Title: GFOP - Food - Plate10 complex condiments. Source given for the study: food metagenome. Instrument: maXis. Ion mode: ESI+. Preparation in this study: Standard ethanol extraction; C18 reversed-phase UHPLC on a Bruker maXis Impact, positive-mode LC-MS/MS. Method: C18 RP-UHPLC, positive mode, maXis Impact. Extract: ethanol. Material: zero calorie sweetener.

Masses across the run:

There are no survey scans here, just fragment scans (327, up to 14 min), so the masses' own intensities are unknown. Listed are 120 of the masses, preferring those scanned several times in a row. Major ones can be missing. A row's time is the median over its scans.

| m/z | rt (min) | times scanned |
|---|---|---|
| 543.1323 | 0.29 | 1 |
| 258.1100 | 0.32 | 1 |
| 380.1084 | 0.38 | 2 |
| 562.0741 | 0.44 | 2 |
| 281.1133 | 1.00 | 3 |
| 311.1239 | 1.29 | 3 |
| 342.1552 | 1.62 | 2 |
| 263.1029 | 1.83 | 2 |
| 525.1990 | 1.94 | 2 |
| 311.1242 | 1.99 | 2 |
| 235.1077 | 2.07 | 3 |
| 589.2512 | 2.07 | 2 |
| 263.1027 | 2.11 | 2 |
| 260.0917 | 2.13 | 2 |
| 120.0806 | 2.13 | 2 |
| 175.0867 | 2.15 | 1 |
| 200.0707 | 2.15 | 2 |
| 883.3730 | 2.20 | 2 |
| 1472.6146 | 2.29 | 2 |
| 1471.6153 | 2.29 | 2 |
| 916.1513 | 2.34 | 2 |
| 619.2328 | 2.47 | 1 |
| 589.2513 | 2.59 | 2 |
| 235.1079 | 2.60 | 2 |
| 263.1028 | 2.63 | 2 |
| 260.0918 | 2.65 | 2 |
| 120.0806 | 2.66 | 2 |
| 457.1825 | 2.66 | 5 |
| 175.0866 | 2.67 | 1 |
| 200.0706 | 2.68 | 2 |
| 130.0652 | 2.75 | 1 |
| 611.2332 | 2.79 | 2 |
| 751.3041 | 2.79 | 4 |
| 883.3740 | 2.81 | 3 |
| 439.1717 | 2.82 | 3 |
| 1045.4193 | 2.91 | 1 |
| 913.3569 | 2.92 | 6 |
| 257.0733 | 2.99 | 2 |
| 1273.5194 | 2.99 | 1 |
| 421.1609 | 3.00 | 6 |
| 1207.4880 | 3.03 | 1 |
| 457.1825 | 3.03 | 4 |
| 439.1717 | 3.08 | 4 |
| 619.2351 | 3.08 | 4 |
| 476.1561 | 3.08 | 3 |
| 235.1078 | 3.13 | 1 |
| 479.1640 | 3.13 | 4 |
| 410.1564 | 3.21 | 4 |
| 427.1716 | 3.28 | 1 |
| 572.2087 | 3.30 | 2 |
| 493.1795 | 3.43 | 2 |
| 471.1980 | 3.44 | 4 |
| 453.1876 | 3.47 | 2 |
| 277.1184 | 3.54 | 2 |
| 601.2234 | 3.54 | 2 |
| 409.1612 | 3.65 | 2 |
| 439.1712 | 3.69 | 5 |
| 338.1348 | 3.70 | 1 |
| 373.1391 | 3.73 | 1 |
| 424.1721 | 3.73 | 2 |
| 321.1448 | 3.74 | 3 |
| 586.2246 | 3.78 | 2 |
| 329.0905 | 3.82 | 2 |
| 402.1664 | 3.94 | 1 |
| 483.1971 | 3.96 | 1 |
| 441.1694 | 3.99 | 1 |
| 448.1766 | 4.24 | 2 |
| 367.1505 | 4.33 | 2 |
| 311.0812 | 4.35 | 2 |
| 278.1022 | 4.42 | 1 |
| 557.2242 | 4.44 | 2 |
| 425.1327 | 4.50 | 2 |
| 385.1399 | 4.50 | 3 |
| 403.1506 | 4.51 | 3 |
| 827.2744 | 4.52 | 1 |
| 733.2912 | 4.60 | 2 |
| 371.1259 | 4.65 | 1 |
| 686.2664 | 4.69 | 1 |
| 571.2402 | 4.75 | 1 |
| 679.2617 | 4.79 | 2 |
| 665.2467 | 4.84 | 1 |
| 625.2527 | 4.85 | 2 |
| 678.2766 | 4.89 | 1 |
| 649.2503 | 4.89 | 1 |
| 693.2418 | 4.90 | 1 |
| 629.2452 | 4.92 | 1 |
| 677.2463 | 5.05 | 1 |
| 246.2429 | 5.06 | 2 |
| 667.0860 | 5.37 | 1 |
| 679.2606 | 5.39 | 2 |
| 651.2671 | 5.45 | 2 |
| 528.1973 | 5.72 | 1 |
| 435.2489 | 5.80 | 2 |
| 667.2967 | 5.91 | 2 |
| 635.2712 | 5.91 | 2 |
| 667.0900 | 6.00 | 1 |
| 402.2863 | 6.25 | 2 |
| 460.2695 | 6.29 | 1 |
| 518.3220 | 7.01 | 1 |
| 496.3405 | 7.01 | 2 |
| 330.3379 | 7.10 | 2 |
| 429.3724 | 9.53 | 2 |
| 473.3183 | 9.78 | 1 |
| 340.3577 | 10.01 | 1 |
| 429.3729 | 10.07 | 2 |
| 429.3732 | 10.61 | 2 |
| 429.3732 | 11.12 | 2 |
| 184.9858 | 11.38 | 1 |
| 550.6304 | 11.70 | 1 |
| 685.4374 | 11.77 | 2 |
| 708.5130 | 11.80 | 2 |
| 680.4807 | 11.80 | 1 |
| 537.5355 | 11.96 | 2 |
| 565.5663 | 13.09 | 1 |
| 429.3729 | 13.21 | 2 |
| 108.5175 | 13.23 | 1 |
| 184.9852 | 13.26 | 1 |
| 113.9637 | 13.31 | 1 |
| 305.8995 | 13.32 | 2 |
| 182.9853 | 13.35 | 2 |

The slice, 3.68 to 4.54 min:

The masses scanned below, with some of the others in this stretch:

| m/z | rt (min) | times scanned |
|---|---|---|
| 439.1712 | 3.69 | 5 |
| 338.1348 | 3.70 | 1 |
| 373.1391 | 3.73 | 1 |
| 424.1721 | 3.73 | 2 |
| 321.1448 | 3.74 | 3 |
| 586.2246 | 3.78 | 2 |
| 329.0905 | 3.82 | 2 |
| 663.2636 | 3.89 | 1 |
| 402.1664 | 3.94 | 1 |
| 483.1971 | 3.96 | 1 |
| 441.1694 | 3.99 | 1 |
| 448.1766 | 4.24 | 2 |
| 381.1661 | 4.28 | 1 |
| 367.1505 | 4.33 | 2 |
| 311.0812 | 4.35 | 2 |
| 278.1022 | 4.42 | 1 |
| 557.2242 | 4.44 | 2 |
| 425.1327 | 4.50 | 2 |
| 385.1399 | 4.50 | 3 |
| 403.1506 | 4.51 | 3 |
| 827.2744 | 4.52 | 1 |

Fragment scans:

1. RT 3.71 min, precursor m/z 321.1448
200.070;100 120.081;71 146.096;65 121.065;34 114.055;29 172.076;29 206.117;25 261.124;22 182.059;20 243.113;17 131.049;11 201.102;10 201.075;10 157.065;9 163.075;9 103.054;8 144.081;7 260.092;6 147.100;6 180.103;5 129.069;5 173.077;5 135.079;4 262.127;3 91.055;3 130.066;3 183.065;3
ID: Fragment formulas: 172.076 C11H10NO+, 146.096 C10H12N+, 121.065 C8H9O+, 114.055 C5H8NO2+. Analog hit: Aspartame | COC(=O)C(Cc1ccccc1)NC(=O)C(N)CC(=O)O | [M+H]+ | delta +26.0157 | +C2H2. 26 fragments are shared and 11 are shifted. So [M+H]+ of C16H20N2O5. Most simply C2H2 more (two carbons and a double bond), position undetermined. The scaffold is a hypothesis.

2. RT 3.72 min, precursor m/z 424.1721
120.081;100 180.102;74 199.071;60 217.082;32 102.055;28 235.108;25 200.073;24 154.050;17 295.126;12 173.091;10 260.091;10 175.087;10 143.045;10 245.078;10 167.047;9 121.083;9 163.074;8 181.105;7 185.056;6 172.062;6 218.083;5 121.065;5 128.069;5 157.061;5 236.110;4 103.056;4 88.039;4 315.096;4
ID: Assigned ions: 217.082 C8H13N2O5+, 199.071 C8H11N2O4+, 102.055 C4H8NO2+. Ion C19H26N3O8+, likely [M+H]+ of C19H25N3O8; structure open. (p = 1.00).
Chance of each structure for C19H25N3O8 [M+H]+: COC(=O)CC(N)C(=O)NC(CC(=O)O)C(=O)NC(Cc1ccccc1)C(=O)OC (in silico) 0.19; COC(=O)C(Cc1ccccc1)NC(=O)C(CC(=O)O)NC(=O)C(N)C(C)C(=O)O 0.08; something else 0.73

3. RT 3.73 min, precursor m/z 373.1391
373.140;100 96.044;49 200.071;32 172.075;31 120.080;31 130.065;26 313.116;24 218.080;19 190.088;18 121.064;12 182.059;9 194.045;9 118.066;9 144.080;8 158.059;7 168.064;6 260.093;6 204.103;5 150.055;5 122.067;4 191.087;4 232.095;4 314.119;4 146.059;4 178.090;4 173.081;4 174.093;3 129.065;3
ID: Fragments with one fitting formula: 130.065 C9H8N+, 118.066 C8H8N+, 96.044 C5H6NO+. Often a marker: 130.065 (indole methylene); isomers are possible.

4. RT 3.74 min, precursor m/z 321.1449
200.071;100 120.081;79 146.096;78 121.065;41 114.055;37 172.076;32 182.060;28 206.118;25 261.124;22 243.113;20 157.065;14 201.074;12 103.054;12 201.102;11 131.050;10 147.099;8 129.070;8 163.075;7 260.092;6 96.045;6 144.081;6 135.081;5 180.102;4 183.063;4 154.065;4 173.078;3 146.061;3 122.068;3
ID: Assigned product ions: 146.096 C10H12N+, 121.065 C8H9O+, 114.055 C5H8NO2+. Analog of Aspartame (COC(=O)C(Cc1ccccc1)NC(=O)C(N)CC(=O)O); mass difference +26.0157, +C2H2. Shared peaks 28, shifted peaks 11. Ion C16H21N2O5+, neutral C16H20N2O5. Reads as C2H2 more (two carbons and a double bond). The formula is firmer than the structure.

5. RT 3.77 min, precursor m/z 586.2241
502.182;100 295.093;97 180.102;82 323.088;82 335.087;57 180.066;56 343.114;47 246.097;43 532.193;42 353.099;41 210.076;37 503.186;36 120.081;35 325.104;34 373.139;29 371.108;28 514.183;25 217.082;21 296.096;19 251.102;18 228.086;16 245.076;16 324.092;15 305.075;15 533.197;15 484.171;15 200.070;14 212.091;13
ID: Mass differences fit 3 H2O to 532.193.

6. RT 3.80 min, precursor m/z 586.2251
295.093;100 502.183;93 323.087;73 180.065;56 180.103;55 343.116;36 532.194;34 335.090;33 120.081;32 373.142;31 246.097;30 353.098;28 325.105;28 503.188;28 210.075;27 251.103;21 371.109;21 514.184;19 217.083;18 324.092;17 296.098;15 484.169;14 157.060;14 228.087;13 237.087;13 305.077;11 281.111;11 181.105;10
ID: Mass differences fit 3 H2O to 532.194. Fragments with one fitting formula: 157.060 C6H9N2O3+.

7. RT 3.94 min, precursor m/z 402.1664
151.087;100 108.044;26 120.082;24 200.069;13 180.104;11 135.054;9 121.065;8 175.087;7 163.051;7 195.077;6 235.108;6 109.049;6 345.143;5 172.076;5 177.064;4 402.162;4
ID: Fragments with one fitting formula: 151.087 C8H11N2O+, 121.065 C8H9O+, 108.044 C6H6NO+.

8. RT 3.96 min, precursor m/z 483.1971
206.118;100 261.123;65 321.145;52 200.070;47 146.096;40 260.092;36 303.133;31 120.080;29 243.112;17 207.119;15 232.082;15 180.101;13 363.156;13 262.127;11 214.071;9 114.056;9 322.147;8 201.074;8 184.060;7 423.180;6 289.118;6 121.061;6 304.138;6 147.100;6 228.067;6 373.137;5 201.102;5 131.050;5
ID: Mass differences fit C6H10O5 to 321.145, C6H12O6 to 303.133. Fragments with one fitting formula: 146.096 C10H12N+.

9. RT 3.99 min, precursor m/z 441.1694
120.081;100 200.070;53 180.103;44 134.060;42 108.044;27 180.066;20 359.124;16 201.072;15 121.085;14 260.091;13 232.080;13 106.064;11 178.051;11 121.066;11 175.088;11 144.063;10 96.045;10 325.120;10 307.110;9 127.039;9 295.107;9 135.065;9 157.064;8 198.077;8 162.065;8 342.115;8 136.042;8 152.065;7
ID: Fragments with one fitting formula: 127.039 C6H7O3+, 108.044 C6H6NO+, 106.064 C7H8N+, 96.045 C5H6NO+.

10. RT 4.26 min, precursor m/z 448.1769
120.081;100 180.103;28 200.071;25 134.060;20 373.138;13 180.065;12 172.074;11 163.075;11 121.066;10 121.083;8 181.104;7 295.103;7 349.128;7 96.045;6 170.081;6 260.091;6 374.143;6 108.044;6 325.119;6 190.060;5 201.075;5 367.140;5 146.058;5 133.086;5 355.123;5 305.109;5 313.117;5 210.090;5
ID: Fragments with one fitting formula: 170.081 C8H12NO3+, 96.045 C5H6NO+.

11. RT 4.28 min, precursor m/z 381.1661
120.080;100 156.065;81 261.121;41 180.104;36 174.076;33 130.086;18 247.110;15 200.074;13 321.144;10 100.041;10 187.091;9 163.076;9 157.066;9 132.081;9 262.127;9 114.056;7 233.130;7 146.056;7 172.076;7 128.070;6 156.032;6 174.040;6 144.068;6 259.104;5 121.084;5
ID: Fragment formulas: 321.144 C16H21N2O5+, 174.076 C7H12NO4+, 163.076 C10H11O2+, 156.065 C7H10NO3+, 132.081 C9H10N+, 130.086 C6H12NO2+. Likely COC(=O)C(Cc1ccccc1)NC(=O)C(CC(=O)O)NC(C)CC(=O)O or a close isomer (C18H24N2O7, [M+H]+). (p = 0.73). Likely class: Carboxylic acids and derivatives.
Chance of each structure for C18H24N2O7 [M+H]+: COC(=O)C(Cc1ccccc1)NC(=O)C(CC(=O)O)NC(C)CC(=O)O 0.15; something else 0.85

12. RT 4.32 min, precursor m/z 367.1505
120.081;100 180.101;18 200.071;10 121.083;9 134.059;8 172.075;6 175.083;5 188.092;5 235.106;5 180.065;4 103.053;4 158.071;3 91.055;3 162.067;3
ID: Fragment formulas: 188.092 C8H14NO4+, 180.065 C9H10NO3+, 172.075 C11H10NO+. Tentative composition C17H23N2O7+. (p = 0.70). Likely class: Carboxylic acids and derivatives.
Chance of each structure for C17H22N2O7 [M+H]+: COC(=O)C(Cc1ccccc1)NC(=O)C(CC(=O)O)NC(C)C(=O)O 0.22; something else 0.78

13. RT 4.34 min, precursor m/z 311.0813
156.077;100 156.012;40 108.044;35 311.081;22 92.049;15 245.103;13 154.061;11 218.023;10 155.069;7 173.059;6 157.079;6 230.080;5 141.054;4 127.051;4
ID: Peaks explained: 156.077 C6H10N3O2+, 156.012 C6H6NO2S+. Likely Sulfadimethoxine, COc1cc(NS(=O)(=O)c2ccc(N)cc2)nc(OC)n1 (C12H14N4O4S, [M+H]+). (p = 0.79). Likely class: Benzene and substituted derivatives.
Chance of each structure for C12H14N4O4S [M+H]+: Sulfadimethoxine, COc1cc(NS(=O)(=O)c2ccc(N)cc2)nc(OC)n1 0.79; sulphamoprine, COc1cc(OC)nc(NS(=O)(=O)c2ccc(N)cc2)n1 0.09; Sulfadoxine, COc1ncnc(NS(=O)(=O)c2ccc(N)cc2)c1OC 0.05; something else 0.07

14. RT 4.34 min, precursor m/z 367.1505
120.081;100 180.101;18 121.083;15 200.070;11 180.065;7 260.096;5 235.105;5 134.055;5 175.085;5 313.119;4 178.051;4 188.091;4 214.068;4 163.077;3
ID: Tentative composition C17H23N2O7+. (p = 0.70).
Chance of each structure for C17H22N2O7 [M+H]+: COC(=O)C(Cc1ccccc1)NC(=O)C(CC(=O)O)NC(C)C(=O)O 0.22; something else 0.78

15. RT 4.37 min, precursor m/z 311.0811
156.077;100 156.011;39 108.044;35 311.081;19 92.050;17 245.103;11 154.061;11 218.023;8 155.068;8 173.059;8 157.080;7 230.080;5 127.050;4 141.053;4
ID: Assigned product ions: 245.103 C12H13N4O2+, 156.077 C6H10N3O2+, 156.011 C6H6NO2S+, 154.061 C6H8N3O2+, 108.044 C6H6NO+, 92.050 C6H6N+. Likely Sulfadimethoxine, COc1cc(NS(=O)(=O)c2ccc(N)cc2)nc(OC)n1 (C12H14N4O4S, [M+H]+). (p = 0.79). Likely class: Benzene and substituted derivatives.
Chance of each structure for C12H14N4O4S [M+H]+: Sulfadimethoxine, COc1cc(NS(=O)(=O)c2ccc(N)cc2)nc(OC)n1 0.79; sulphamoprine, COc1cc(OC)nc(NS(=O)(=O)c2ccc(N)cc2)n1 0.09; Sulfadoxine, COc1ncnc(NS(=O)(=O)c2ccc(N)cc2)c1OC 0.05; something else 0.07

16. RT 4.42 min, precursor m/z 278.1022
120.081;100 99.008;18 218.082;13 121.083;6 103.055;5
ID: Fragments with one fitting formula: 99.008 C4H3O3+.

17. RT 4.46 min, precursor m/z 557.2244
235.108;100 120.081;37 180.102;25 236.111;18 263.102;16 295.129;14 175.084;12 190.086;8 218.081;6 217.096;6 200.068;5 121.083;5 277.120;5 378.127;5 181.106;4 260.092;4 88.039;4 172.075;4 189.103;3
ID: Assigned product ions: 295.129 C14H19N2O5+, 263.102 C13H15N2O4+, 235.108 C12H15N2O3+, 218.081 C12H12NO3+, 217.096 C12H13N2O2+, 190.086 C11H12NO2+. Ion C27H33N4O9+, likely [M+H]+ of C27H32N4O9; structure open. (p = 0.99).
Chance of each structure for C27H32N4O9 [M+H]+: COC(=O)C(Cc1ccccc1)NC(=O)C(CC(=O)O)NC(=O)C(Cc1ccccc1)NC(=O)C(N)CC(=O)O (in silico) 0.15; something else 0.85

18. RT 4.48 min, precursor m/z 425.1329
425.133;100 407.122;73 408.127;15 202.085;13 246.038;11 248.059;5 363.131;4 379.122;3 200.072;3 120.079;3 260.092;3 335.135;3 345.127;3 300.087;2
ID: Ranked ion formulas (unconfirmed): C20H20F3N2O5+, score 0.16. Mass differences fit H2O to 407.122.

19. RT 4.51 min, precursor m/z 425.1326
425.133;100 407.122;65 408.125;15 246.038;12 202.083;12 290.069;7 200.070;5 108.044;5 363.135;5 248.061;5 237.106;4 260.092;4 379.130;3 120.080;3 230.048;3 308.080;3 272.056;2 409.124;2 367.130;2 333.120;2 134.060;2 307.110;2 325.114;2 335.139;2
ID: Ranked ion formulas (unconfirmed): C20H20F3N2O5+, score 0.29. Mass differences fit H2O to 407.122.

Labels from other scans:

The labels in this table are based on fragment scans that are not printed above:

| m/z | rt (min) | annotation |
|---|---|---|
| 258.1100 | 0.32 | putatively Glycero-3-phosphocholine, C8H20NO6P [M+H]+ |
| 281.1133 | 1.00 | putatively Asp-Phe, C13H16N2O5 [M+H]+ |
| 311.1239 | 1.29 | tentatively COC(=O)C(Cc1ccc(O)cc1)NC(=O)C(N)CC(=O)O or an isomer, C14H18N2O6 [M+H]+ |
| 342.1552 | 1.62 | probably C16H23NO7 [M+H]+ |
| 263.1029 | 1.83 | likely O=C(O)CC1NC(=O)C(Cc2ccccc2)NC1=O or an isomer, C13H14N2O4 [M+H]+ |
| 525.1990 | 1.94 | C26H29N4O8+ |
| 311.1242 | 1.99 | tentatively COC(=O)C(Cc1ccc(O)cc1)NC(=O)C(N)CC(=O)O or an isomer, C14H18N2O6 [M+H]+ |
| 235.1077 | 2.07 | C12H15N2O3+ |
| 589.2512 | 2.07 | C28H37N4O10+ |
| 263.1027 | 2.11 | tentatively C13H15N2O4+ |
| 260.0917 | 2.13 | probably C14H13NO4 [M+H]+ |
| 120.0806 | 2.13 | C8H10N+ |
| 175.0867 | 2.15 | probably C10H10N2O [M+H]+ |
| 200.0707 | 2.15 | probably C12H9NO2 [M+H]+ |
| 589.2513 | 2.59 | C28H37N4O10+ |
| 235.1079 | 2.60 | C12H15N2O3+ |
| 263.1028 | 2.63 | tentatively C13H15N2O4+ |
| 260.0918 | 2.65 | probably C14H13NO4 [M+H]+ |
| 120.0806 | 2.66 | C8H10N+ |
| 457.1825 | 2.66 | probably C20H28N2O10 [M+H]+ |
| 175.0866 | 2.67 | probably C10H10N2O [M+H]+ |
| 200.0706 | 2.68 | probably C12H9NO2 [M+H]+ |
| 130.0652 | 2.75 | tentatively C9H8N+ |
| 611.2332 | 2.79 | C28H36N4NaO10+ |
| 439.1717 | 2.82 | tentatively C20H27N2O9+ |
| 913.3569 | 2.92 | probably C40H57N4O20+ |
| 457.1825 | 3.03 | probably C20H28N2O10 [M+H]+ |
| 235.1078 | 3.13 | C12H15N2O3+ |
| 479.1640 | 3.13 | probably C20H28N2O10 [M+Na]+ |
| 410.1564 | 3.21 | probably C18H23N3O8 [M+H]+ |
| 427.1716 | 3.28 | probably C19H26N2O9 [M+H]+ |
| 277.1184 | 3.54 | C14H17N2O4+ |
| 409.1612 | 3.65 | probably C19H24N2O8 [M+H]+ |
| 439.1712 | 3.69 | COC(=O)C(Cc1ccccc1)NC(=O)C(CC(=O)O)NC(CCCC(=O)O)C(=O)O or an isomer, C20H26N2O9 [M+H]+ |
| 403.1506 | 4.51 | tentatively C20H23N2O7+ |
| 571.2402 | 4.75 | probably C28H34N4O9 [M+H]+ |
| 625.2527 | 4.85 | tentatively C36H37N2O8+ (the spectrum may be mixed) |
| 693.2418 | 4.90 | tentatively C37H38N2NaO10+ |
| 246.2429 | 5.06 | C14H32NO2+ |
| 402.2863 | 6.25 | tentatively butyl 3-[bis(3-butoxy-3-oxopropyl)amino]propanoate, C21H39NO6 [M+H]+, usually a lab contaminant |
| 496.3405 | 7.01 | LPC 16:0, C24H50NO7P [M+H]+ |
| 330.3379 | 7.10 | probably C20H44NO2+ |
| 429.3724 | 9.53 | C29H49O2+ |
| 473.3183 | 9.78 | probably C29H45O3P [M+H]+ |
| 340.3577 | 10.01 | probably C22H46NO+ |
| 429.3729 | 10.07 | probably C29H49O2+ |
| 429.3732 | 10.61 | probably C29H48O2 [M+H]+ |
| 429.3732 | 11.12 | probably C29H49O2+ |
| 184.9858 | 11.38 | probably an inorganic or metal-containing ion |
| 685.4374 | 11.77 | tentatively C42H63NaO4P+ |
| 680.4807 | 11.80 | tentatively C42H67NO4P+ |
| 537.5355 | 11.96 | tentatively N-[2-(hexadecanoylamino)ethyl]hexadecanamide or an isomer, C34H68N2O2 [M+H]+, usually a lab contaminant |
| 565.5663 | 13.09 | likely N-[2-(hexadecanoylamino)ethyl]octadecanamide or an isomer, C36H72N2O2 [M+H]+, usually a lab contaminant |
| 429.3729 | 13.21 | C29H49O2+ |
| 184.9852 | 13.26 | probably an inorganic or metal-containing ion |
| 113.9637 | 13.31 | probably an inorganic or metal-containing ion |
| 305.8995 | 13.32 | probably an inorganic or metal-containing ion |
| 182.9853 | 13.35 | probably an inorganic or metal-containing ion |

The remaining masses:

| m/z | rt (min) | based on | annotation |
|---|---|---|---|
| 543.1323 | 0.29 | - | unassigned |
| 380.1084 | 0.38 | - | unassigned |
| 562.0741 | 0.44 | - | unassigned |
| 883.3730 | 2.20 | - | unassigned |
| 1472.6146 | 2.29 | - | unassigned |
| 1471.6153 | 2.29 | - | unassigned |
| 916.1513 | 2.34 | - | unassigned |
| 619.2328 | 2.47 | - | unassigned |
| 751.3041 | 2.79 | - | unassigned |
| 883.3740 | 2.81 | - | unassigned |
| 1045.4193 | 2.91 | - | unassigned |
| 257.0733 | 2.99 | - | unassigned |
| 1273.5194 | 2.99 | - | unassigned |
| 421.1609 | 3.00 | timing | probably [M+H-2H2O]+ of the molecule that gives 457.1825 (C20H28N2O10) |
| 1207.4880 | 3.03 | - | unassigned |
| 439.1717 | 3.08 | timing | probably [M+H-H2O]+ of the molecule that gives 457.1825 (C20H28N2O10) |
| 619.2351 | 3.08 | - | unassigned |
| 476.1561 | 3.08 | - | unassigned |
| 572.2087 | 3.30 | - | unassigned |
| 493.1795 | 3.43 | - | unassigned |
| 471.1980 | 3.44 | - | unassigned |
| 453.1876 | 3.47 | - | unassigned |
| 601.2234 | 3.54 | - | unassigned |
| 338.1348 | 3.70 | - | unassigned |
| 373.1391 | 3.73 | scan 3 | unassigned |
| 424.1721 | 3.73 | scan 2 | probably C19H25N3O8 [M+H]+ |
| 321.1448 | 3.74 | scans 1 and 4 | probably C16H20N2O5 [M+H]+ |
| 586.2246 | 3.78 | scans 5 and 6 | unassigned |
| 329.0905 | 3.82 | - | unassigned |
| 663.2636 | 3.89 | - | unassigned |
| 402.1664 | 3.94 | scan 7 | unassigned |
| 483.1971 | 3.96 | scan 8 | unassigned |
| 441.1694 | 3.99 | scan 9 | unassigned |
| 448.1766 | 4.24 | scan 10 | unassigned |
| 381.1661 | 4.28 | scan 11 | likely COC(=O)C(Cc1ccccc1)NC(=O)C(CC(=O)O)NC(C)CC(=O)O or an isomer, C18H24N2O7 [M+H]+ |
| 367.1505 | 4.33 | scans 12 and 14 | tentatively C17H23N2O7+ |
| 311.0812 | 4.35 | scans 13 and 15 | likely Sulfadimethoxine, C12H14N4O4S [M+H]+, often an added standard |
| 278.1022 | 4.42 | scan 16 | unassigned |
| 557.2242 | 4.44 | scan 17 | probably C27H32N4O9 [M+H]+ |
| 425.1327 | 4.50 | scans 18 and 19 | unassigned |
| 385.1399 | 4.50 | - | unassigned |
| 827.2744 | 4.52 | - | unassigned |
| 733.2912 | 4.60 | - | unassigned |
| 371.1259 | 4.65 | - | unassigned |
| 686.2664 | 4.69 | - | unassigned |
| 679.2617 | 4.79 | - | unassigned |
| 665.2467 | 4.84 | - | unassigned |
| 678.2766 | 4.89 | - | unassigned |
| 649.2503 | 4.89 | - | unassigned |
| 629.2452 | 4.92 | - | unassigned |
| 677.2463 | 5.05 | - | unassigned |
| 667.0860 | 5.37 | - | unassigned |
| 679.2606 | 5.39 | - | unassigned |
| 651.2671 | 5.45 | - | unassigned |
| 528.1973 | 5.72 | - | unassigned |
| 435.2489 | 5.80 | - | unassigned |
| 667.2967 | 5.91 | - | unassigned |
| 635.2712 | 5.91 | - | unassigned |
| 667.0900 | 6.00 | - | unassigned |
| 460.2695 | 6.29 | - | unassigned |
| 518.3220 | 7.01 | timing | probably [M+Na]+ of the molecule that gives 496.3405 (LPC 16:0) |
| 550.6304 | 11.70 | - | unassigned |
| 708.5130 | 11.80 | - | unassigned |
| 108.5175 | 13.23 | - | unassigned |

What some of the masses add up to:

- At 3.03 min, 3 masses probably come from one molecule, C20H28N2O10: 457.1825 [M+H]+, 439.1717 [M+H-H2O]+ and 421.1609 [M+H-2H2O]+.
- At 7.01 min, 2 masses probably come from one molecule, LPC 16:0 (C24H50NO7P): 496.3405 [M+H]+ and 518.3220 [M+Na]+.